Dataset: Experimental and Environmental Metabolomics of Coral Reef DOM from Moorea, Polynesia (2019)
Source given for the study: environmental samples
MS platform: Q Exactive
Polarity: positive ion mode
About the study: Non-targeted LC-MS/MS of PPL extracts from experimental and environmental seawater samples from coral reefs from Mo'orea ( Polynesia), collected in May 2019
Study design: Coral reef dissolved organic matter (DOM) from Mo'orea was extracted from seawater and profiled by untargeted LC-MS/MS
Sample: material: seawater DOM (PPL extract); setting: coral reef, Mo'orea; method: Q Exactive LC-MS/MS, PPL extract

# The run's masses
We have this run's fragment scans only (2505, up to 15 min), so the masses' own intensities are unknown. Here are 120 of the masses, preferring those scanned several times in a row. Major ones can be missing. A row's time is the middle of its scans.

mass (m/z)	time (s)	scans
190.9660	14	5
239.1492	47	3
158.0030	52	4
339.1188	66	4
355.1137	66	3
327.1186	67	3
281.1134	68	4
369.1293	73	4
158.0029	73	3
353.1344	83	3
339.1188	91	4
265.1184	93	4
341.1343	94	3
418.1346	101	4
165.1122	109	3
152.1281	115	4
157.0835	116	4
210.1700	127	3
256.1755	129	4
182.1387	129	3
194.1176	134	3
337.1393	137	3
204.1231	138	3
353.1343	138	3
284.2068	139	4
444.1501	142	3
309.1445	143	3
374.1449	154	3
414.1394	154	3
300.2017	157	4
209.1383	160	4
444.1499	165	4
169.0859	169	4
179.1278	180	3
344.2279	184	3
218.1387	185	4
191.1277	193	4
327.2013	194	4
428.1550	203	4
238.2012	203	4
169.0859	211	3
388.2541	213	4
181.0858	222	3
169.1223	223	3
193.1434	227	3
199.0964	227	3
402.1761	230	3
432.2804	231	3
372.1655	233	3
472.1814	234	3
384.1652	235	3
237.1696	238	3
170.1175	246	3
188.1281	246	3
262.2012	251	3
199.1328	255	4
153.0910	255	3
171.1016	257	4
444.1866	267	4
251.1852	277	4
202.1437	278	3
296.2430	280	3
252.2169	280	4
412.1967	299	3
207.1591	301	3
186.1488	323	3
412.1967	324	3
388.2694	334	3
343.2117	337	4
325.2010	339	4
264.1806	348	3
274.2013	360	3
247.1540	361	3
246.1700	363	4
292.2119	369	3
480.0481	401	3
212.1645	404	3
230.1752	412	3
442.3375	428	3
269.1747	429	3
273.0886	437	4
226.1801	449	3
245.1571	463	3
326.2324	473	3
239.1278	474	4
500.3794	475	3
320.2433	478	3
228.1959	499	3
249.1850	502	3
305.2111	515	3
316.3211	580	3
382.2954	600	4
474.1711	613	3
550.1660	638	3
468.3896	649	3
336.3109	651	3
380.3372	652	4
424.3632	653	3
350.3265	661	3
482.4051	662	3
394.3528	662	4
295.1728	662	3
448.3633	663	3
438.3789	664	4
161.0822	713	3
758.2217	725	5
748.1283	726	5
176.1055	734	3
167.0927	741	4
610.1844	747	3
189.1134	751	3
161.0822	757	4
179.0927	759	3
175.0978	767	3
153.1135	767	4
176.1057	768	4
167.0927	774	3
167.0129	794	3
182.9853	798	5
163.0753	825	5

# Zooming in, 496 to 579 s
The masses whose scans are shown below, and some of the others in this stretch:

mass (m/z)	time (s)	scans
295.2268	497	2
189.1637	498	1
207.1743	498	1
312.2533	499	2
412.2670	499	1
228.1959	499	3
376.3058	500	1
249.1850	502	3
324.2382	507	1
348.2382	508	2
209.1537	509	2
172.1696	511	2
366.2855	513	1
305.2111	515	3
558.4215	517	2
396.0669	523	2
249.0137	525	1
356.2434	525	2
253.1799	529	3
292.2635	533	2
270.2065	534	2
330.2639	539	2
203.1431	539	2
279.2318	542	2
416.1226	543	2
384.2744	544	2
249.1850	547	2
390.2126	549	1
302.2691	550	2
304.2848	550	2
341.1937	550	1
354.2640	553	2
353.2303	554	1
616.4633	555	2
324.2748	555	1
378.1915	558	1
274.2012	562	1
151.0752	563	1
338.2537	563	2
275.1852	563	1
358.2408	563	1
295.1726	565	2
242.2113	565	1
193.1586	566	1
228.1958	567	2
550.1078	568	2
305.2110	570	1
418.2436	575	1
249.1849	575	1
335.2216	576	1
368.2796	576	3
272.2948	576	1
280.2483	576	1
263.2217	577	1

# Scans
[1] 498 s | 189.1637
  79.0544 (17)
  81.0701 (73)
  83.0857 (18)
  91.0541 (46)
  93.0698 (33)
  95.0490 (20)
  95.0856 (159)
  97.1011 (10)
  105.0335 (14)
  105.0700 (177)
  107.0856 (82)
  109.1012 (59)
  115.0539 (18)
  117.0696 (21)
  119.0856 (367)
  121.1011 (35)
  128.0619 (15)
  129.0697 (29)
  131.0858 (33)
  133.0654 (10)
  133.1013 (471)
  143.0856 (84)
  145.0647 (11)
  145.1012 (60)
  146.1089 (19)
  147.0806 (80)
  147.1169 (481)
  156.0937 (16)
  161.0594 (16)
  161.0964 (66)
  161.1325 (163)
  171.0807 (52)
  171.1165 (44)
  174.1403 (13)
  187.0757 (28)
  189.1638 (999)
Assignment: The ion is C14H21+. Estimated probability 1.00.
Peak assignments:
189.1638: C14H21+ precursor
161.1325: C12H17+ (C2H4 lost)
147.1169: C11H15+ (C3H6 lost)
145.1012: C11H13+ (C3H8 lost)
133.1013: C10H13+ (C4H8 lost)
131.0858: C10H11+ (C4H10 lost)
121.1011: C9H13+ (C5H8 lost)
119.0856: C9H11+ (C5H10 lost)
117.0696: C9H9+ (C5H12 lost)
109.1012: C8H13+ (C6H8 lost)
107.0856: C8H11+ (C6H10 lost)
105.0700: C8H9+ (C6H12 lost)
95.0856: C7H11+ (C7H10 lost)
93.0698: C7H9+ (C7H12 lost)
91.0541: C7H7+ (C7H14 lost)
81.0701: C6H9+

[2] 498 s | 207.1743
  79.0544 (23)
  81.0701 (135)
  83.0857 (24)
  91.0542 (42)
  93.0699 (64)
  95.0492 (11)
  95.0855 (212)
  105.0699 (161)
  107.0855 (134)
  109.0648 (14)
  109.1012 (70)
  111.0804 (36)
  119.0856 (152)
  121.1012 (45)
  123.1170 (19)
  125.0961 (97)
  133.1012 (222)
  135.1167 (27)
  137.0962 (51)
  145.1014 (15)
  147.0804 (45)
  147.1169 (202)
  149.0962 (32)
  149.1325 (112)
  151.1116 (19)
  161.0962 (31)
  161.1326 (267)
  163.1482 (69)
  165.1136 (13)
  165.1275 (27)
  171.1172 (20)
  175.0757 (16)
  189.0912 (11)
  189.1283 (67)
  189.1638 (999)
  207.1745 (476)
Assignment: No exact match. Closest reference: FA 14:1 ([M+H-H2O]+ 209.1900), shifted by -2.0157 (-H2). Ion formula C14H23O+. The link is tentative.
Peak assignments:
207.1745: C14H23O+ precursor
189.1638: C14H21+ (H2O lost)
163.1482: C12H19+ (C2H4O lost)
161.1326: C12H17+ (C2H6O lost)
151.1116: C10H15O+ (C4H8 lost)
149.1325: C11H17+ (C3H6O lost)
147.1169: C11H15+ (C3H8O lost)
137.0962: C9H13O+ (C5H10 lost)
135.1167: C10H15+ (C4H8O lost)
133.1012: C10H13+ (C4H10O lost)
125.0961: C8H13O+ (C6H10 lost)
123.1170: C9H15+ (C5H8O lost)
121.1012: C9H13+ (C5H10O lost)
119.0856: C9H11+ (C5H12O lost)
111.0804: C7H11O+ (C7H12 lost)
109.1012: C8H13+ (C6H10O lost)
109.0648: C7H9O+ (C7H14 lost)
107.0855: C8H11+
105.0699: C8H9+
95.0855: C7H11+
95.0492: C6H7O+
93.0699: C7H9+
91.0542: C7H7+
83.0857: C6H11+
81.0701: C6H9+
79.0544: C6H7+

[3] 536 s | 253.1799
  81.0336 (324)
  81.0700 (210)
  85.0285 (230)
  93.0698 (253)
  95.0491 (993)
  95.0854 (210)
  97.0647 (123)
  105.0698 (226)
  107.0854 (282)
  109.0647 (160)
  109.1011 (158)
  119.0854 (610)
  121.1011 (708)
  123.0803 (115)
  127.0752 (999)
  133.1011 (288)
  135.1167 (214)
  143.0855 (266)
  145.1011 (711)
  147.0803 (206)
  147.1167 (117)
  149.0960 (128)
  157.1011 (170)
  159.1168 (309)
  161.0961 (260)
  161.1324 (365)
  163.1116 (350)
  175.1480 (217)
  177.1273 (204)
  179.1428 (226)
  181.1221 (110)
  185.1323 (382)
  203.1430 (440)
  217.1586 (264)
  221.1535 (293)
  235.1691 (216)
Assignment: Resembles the [M+H-H2O]+ spectrum of Dihydroartemisinin (CC1CCC2C(C)C(O)OC3OC4(C)CCC1C32OO4, m/z 267.1591); the precursor differs by +H2 -O. Ion formula C15H25O3+. The scaffold is a hypothesis.
Peak assignments:
235.1691: C15H23O2+ (H2O lost)
221.1535: C14H21O2+ (CH4O lost)
217.1586: C15H21O+ (2 H2O lost)
203.1430: C14H19O+
185.1323: C14H17+
177.1273: C12H17O+ (C3H8O2 lost)
175.1480: C13H19+ (C2H6O3 lost)
163.1116: C11H15O+ (C4H10O2 lost)
161.1324: C12H17+ (C3H8O3 lost)
159.1168: C12H15+
157.1011: C12H13+
149.0960: C10H13O+
147.1167: C11H15+
135.1167: C10H15+
133.1011: C10H13+
123.0803: C8H11O+
121.1011: C9H13+
119.0854: C9H11+
109.1011: C8H13+
109.0647: C7H9O+
107.0854: C8H11+
105.0698: C8H9+
97.0647: C6H9O+
95.0854: C7H11+
95.0491: C6H7O+
93.0698: C7H9+
81.0700: C6H9+

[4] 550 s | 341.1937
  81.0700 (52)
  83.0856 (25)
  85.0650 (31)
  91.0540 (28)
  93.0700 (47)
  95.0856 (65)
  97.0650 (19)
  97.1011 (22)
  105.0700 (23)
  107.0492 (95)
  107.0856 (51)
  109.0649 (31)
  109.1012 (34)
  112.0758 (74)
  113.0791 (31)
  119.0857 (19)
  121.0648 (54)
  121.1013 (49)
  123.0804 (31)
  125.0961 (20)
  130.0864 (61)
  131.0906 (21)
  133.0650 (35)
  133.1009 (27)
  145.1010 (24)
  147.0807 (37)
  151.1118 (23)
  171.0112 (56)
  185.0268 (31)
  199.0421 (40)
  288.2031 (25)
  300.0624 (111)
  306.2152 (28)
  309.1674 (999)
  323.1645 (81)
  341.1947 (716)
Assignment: Ion formula probably C16H30NaO6+. Estimated probability 0.56.
Peak assignments:
341.1947: C16H30NaO6+ precursor
309.1674: C15H26NaO5+ (CH4O lost)
121.1013: C9H13+
121.0648: C8H9O+
107.0856: C8H11+
107.0492: C7H7O+
95.0856: C7H11+
93.0700: C7H9+
81.0700: C6H9+

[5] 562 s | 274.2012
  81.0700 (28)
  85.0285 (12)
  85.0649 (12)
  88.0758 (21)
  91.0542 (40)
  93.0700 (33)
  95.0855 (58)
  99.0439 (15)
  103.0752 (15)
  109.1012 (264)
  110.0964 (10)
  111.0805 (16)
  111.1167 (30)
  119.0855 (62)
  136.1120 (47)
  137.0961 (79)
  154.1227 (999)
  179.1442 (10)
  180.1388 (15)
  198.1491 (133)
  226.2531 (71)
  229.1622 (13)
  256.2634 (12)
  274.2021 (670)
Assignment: The ion is C14H28NO4+. Estimated probability 0.91.
Peak assignments:
274.2021: C14H28NO4+ precursor
198.1491: C11H20NO2+ (C3H8O2 lost)
154.1227: C9H16NO+
137.0961: C9H13O+
119.0855: C9H11+
109.1012: C8H13+
95.0855: C7H11+

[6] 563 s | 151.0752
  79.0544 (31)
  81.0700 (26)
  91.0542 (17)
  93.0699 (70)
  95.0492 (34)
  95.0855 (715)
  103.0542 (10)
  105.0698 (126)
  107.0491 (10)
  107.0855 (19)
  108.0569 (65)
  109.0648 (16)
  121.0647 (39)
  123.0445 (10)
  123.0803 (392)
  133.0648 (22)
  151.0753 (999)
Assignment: The ion is C9H11O2+. Estimated probability 1.00.
Peak assignments:
151.0753: C9H11O2+ precursor
123.0803: C8H11O+ (CO lost)
121.0647: C8H9O+ (CH2O lost)
105.0698: C8H9+ (CH2O2 lost)
95.0855: C7H11+ (C2O2 lost)
95.0492: C6H7O+ (C3H4O lost)
93.0699: C7H9+ (C2H2O2 lost)
79.0544: C6H7+ (C3H4O2 lost)

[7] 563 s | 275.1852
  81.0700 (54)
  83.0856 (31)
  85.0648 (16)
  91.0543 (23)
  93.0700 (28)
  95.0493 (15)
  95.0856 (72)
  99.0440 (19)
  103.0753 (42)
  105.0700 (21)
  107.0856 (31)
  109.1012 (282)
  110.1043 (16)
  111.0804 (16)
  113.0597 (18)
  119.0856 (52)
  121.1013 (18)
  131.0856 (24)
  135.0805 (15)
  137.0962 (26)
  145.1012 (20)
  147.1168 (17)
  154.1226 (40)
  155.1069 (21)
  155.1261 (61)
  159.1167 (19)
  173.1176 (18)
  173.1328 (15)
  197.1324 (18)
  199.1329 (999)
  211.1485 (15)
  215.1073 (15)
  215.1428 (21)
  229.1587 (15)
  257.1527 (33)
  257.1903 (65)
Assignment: Likely formula C14H26O5 ([M+H]+, ion C14H27O5+). Estimated probability 0.94.
Peak assignments:
199.1329: C11H19O3+ (C3H8O2 lost)
119.0856: C9H11+
109.1012: C8H13+
103.0753: C5H11O2+
95.0856: C7H11+
81.0700: C6H9+

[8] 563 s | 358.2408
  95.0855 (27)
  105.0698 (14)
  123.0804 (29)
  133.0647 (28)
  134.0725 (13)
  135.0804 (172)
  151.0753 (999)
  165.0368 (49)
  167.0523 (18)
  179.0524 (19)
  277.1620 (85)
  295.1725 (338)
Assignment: Best formula C19H35NO3S as [M+H]+; not identified further.
Peak assignments:
295.1725: C17H27O2S+
277.1620: C17H25OS+
165.0368: C9H9OS+
151.0753: C9H11O2+
135.0804: C9H11O+

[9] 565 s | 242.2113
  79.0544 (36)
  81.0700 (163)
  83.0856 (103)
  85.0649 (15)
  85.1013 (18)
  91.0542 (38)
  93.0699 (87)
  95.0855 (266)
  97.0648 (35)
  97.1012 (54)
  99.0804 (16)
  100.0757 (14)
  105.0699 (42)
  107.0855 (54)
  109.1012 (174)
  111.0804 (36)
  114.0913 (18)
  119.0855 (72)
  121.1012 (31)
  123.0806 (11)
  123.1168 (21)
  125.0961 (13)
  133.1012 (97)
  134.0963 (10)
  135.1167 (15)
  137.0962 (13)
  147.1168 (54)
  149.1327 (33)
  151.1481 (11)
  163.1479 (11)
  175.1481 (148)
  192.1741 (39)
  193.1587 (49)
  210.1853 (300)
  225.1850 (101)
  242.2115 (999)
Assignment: The ion is C14H28NO2+. Estimated probability 1.00.
Peak assignments:
242.2115: C14H28NO2+ precursor
225.1850: C14H25O2+ (NH3 lost)
210.1853: C13H24NO+ (CH4O lost)
193.1587: C13H21O+
192.1741: C13H22N+
175.1481: C13H19+
149.1327: C11H17+
147.1168: C11H15+
133.1012: C10H13+
125.0961: C8H13O+
123.1168: C9H15+
121.1012: C9H13+
119.0855: C9H11+
114.0913: C6H12NO+
111.0804: C7H11O+
109.1012: C8H13+
107.0855: C8H11+
105.0699: C8H9+
100.0757: C5H10NO+
99.0804: C6H11O+
97.1012: C7H13+
97.0648: C6H9O+
95.0855: C7H11+
93.0699: C7H9+
91.0542: C7H7+
85.1013: C6H13+
85.0649: C5H9O+
83.0856: C6H11+
81.0700: C6H9+
79.0544: C6H7+

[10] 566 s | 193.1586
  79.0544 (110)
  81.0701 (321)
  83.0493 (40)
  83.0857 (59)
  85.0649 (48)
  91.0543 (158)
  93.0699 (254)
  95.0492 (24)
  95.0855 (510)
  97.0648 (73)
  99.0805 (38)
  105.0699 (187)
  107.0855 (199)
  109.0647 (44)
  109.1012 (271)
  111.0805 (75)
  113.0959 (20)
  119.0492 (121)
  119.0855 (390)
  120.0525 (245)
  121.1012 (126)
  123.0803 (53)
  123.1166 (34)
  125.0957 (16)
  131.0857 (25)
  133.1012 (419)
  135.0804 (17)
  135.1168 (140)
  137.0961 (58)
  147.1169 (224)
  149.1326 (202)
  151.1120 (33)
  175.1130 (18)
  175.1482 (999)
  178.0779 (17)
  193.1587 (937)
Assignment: The ion is C13H21O+. Possibly formed in the source. Estimated probability 1.00.
Peak assignments:
193.1587: C13H21O+ precursor
175.1482: C13H19+ (H2O lost)
149.1326: C11H17+ (C2H4O lost)
147.1169: C11H15+ (C2H6O lost)
137.0961: C9H13O+ (C4H8 lost)
135.1168: C10H15+ (C3H6O lost)
133.1012: C10H13+ (C3H8O lost)
123.0803: C8H11O+ (C5H10 lost)
121.1012: C9H13+ (C4H8O lost)
119.0855: C9H11+ (C4H10O lost)
111.0805: C7H11O+ (C6H10 lost)
109.1012: C8H13+ (C5H8O lost)
109.0647: C7H9O+ (C6H12 lost)
107.0855: C8H11+ (C5H10O lost)
105.0699: C8H9+ (C5H12O lost)
97.0648: C6H9O+ (C7H12 lost)
95.0855: C7H11+ (C6H10O lost)
93.0699: C7H9+
91.0543: C7H7+
85.0649: C5H9O+
83.0857: C6H11+
83.0493: C5H7O+
81.0701: C6H9+
79.0544: C6H7+

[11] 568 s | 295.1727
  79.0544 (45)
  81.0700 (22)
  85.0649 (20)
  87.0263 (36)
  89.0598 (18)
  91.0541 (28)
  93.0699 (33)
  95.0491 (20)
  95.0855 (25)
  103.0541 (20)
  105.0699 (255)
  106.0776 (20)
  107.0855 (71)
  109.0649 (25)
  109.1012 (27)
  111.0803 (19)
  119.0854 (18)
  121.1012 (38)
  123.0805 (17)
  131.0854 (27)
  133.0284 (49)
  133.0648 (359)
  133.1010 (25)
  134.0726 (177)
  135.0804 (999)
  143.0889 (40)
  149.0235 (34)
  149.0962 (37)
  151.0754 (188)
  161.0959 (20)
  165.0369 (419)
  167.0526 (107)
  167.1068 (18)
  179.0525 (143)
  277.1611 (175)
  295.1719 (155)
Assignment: Ion formula probably C17H27O2S+. Estimated probability 0.79.
Peak assignments:
295.1719: C17H27O2S+ precursor
179.0525: C10H11OS+
167.0526: C9H11OS+
165.0369: C9H9OS+
151.0754: C9H11O2+
143.0889: C8H15S+
135.0804: C9H11O+
134.0726: C9H10O+•
133.0648: C9H9O+
133.0284: C8H5O2+
107.0855: C8H11+
105.0699: C8H9+
79.0544: C6H7+

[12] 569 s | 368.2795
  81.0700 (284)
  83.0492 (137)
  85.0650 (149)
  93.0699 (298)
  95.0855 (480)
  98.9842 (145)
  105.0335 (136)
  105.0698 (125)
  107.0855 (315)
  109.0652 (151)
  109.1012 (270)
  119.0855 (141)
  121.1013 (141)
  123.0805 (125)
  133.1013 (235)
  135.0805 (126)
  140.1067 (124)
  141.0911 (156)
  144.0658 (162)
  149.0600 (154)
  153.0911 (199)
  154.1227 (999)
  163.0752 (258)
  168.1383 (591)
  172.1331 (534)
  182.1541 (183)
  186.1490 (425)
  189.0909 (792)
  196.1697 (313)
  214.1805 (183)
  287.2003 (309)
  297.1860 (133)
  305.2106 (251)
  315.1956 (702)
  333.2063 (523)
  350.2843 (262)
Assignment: The ion is C21H38NO4+. Estimated probability 0.96.
Peak assignments:
305.2106: C19H29O3+
287.2003: C19H27O2+
214.1805: C12H24NO2+
196.1697: C12H22NO+
189.0909: C12H13O2+
186.1490: C10H20NO2+
182.1541: C11H20NO+
172.1331: C9H18NO2+
168.1383: C10H18NO+
163.0752: C10H11O2+
154.1227: C9H16NO+
153.0911: C9H13O2+
149.0600: C9H9O2+
144.0658: C6H10NO3+
141.0911: C8H13O2+
140.1067: C8H14NO+
135.0805: C9H11O+
133.1013: C10H13+
123.0805: C8H11O+
121.1013: C9H13+
119.0855: C9H11+
109.1012: C8H13+
109.0652: C7H9O+
107.0855: C8H11+
105.0698: C8H9+
105.0335: C7H5O+
95.0855: C7H11+
93.0699: C7H9+
85.0650: C5H9O+
83.0492: C5H7O+
81.0700: C6H9+

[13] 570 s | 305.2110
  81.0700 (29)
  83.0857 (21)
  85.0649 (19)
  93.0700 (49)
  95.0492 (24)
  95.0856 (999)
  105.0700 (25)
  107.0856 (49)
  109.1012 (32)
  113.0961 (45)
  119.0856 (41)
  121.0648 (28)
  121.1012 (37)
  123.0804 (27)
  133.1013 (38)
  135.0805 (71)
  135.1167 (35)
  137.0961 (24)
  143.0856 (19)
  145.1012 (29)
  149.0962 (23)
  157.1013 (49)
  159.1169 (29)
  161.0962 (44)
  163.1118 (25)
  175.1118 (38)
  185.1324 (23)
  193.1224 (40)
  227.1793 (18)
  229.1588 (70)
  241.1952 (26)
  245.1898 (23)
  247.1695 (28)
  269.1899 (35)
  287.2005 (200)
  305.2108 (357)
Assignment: The ion is C19H29O3+. Estimated probability 1.00.
Peak assignments:
305.2108: C19H29O3+ precursor
287.2005: C19H27O2+ (H2O lost)
229.1588: C16H21O+ (C3H8O2 lost)
193.1224: C12H17O2+
161.0962: C11H13O+
157.1013: C12H13+
135.0805: C9H11O+
119.0856: C9H11+
113.0961: C7H13O+
107.0856: C8H11+
95.0856: C7H11+
93.0700: C7H9+

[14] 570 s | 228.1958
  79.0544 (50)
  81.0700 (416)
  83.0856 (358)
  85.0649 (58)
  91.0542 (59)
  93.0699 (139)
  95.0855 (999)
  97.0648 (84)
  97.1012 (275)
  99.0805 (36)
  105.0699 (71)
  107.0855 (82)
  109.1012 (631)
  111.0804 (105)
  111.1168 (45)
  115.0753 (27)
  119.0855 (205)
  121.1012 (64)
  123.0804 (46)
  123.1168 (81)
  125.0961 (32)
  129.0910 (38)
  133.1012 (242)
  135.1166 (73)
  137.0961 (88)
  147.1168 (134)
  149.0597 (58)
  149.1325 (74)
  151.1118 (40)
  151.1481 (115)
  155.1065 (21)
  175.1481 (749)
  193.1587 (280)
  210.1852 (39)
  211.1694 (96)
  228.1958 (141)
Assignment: The ion is C13H26NO2+. Estimated probability 1.00.
Peak assignments:
228.1958: C13H26NO2+ precursor
211.1694: C13H23O2+ (NH3 lost)
193.1587: C13H21O+ (H2O + NH3 lost)
175.1481: C13H19+ (2 H2O + NH3 lost)
151.1481: C11H19+ (C2H7NO2 lost)
151.1118: C10H15O+
149.1325: C11H17+
147.1168: C11H15+
135.1166: C10H15+
133.1012: C10H13+
123.1168: C9H15+
123.0804: C8H11O+
121.1012: C9H13+
119.0855: C9H11+
111.1168: C8H15+
111.0804: C7H11O+
109.1012: C8H13+
107.0855: C8H11+
105.0699: C8H9+
97.1012: C7H13+
97.0648: C6H9O+
95.0855: C7H11+
93.0699: C7H9+
91.0542: C7H7+
85.0649: C5H9O+
83.0856: C6H11+
81.0700: C6H9+
79.0544: C6H7+

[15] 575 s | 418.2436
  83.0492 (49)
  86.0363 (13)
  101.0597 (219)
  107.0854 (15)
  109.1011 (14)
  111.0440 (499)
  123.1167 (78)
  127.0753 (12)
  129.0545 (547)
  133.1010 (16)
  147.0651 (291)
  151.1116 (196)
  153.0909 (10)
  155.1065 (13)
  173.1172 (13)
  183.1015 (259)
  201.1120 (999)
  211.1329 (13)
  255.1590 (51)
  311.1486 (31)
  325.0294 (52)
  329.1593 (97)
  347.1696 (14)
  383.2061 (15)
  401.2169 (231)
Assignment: The ion is C20H36NO8+. Estimated probability 1.00.
Peak assignments:
401.2169: C20H33O8+ (NH3 lost)
329.1593: C16H25O7+ (C4H11NO lost)
255.1590: C14H23O4+
201.1120: C10H17O4+
183.1015: C10H15O3+
151.1116: C10H15O+
147.0651: C6H11O4+
129.0545: C6H9O3+
123.1167: C9H15+
111.0440: C6H7O2+
101.0597: C5H9O2+
83.0492: C5H7O+

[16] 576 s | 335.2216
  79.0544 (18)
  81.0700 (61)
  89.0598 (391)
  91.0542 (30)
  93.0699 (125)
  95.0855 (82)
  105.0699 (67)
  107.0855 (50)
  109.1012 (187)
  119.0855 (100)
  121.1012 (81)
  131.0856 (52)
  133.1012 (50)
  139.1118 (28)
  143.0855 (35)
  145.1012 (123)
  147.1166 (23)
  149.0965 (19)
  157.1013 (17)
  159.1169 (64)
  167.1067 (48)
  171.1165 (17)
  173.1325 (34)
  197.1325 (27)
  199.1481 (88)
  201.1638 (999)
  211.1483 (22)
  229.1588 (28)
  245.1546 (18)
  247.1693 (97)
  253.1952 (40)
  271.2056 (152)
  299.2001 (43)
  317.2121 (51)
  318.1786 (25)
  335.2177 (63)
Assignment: Likely formula C20H30O4 ([M+H]+, ion C20H31O4+). Estimated probability 0.96.
Peak assignments:
317.2121: C20H29O3+ (H2O lost)
299.2001: C20H27O2+ (2 H2O lost)
271.2056: C19H27O+ (CH2O2 + H2O lost)
253.1952: C19H25+
247.1693: C16H23O2+ (C4H8O2 lost)
201.1638: C15H21+
199.1481: C15H19+
167.1067: C10H15O2+
159.1169: C12H15+
145.1012: C11H13+
133.1012: C10H13+
131.0856: C10H11+
121.1012: C9H13+
119.0855: C9H11+
109.1012: C8H13+
107.0855: C8H11+
105.0699: C8H9+
95.0855: C7H11+
93.0699: C7H9+
81.0700: C6H9+
Ranked candidates for C20H30O4 [M+H]+:
CC(C)C1(O)C=C2C(=O)CC3C(C)(C(=O)O)CCCC3(C)C2CC1: 0.08
CC1(C(=O)O)CCCC2(C)C3CC4OC(C)(C)C4(O)C=C3CCC12: 0.04
none of these: 0.88

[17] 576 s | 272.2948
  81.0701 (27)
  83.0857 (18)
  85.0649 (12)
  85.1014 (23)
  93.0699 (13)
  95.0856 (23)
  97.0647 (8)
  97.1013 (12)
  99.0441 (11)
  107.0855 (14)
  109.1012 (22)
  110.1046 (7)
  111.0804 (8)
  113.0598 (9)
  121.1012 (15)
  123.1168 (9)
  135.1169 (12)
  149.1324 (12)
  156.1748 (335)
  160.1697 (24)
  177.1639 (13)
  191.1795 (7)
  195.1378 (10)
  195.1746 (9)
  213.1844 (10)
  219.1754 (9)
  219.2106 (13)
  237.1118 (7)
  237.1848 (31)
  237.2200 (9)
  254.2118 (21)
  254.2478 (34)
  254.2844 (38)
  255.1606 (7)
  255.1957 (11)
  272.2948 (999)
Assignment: Likely formula C17H37NO ([M+H]+, ion C17H38NO+). Estimated probability 0.84.
Peak assignments:
272.2948: C17H38NO+ precursor
254.2844: C17H36N+ (H2O lost)
160.1697: C9H22NO+
156.1748: C10H22N+
109.1012: C8H13+
95.0856: C7H11+
85.1014: C6H13+
83.0857: C6H11+
81.0701: C6H9+

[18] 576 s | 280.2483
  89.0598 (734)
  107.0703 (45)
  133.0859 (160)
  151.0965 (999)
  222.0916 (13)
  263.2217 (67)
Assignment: Likely formula C14H30O4 ([M+NH4]+, ion C14H34NO4+). Estimated probability 0.99.
Peak assignments:
263.2217: C14H31O4+ (NH3 lost)
151.0965: C6H15O4+
107.0703: C4H11O3+
Ranked candidates for C14H30O4 [M+NH4]+:
2-[2-(2-octoxyethoxy)ethoxy]ethanol, CCCCCCCCOCCOCCOCCO: 0.43
none of these: 0.57

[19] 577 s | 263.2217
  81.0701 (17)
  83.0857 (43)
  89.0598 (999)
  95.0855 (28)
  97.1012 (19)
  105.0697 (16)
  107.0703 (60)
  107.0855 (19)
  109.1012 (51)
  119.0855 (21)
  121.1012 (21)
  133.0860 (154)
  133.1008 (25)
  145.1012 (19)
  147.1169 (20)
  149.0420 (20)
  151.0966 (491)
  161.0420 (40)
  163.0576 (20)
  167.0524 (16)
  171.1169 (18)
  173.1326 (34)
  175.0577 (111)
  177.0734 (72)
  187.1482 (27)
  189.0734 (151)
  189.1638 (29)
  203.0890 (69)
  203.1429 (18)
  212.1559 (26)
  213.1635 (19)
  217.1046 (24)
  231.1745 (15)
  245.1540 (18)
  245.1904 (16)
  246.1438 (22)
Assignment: Comes out with scan 18, and together they fit one molecule, C14H30O4, as [M+NH4]+ there and [M+H]+ here. [M+H]+ of C14H30O4; a weak lead is 2-[2-(2-octoxyethoxy)ethoxy]ethanol, CCCCCCCCOCCOCCOCCO or something close to it. Estimated probability 0.51.
Peak assignments:
151.0966: C6H15O4+
109.1012: C8H13+
107.0703: C4H11O3+
83.0857: C6H11+
Ranked candidates for C14H30O4 [M+H]+:
2-[2-(2-octoxyethoxy)ethoxy]ethanol, CCCCCCCCOCCOCCOCCO: 0.14
none of these: 0.86

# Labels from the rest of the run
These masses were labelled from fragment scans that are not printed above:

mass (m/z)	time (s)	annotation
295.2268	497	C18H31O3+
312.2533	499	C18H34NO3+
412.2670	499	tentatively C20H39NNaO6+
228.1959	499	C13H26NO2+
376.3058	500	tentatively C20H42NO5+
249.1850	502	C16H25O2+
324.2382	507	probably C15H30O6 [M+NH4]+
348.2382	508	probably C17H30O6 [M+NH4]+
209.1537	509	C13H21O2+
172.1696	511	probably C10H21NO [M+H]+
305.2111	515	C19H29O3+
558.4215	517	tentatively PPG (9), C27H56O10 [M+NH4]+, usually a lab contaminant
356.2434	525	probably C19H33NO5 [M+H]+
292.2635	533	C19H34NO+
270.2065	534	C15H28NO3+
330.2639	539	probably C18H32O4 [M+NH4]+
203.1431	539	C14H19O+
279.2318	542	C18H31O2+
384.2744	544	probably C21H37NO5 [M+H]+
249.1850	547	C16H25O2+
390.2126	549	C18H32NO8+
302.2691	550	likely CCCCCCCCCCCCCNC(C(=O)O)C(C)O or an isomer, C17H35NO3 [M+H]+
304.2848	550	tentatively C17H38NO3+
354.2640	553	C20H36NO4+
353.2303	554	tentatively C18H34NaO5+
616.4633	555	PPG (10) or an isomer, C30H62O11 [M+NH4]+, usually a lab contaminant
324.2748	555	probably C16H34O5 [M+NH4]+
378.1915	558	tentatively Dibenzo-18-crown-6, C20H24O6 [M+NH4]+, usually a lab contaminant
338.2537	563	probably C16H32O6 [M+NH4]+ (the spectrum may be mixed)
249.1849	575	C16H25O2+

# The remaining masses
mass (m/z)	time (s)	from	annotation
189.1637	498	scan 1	C14H21+
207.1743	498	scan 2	C14H23O+
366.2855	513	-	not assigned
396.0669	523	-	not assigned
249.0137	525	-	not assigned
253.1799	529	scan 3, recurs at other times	C15H25O3+ (perhaps background, or a peak's tail)
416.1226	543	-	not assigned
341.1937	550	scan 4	tentatively C16H30NaO6+
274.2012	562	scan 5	C14H28NO4+
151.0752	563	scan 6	C9H11O2+
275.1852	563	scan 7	probably C14H26O5 [M+H]+
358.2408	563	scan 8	probably C19H35NO3S [M+H]+
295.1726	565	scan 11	tentatively C17H27O2S+
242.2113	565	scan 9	C14H28NO2+
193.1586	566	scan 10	C13H21O+
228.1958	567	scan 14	C13H26NO2+
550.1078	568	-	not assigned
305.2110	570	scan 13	C19H29O3+
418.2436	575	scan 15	C20H36NO8+
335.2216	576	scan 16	probably C20H30O4 [M+H]+
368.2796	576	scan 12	C21H38NO4+
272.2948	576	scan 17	probably C17H37NO [M+H]+
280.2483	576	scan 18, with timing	probably [M+NH4]+ of the molecule that gives 263.2217 (tentatively 2-[2-(2-octoxyethoxy)ethoxy]ethanol or an isomer), usually a lab contaminant
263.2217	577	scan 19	tentatively 2-[2-(2-octoxyethoxy)ethoxy]ethanol or an isomer, C14H30O4 [M+H]+, usually a lab contaminant

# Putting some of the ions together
- At 577 s, 2 masses probably come from one molecule, tentatively 2-[2-(2-octoxyethoxy)ethoxy]ethanol or an isomer (C14H30O4), usually a lab contaminant: 263.2217 [M+H]+ and 280.2483 [M+NH4]+.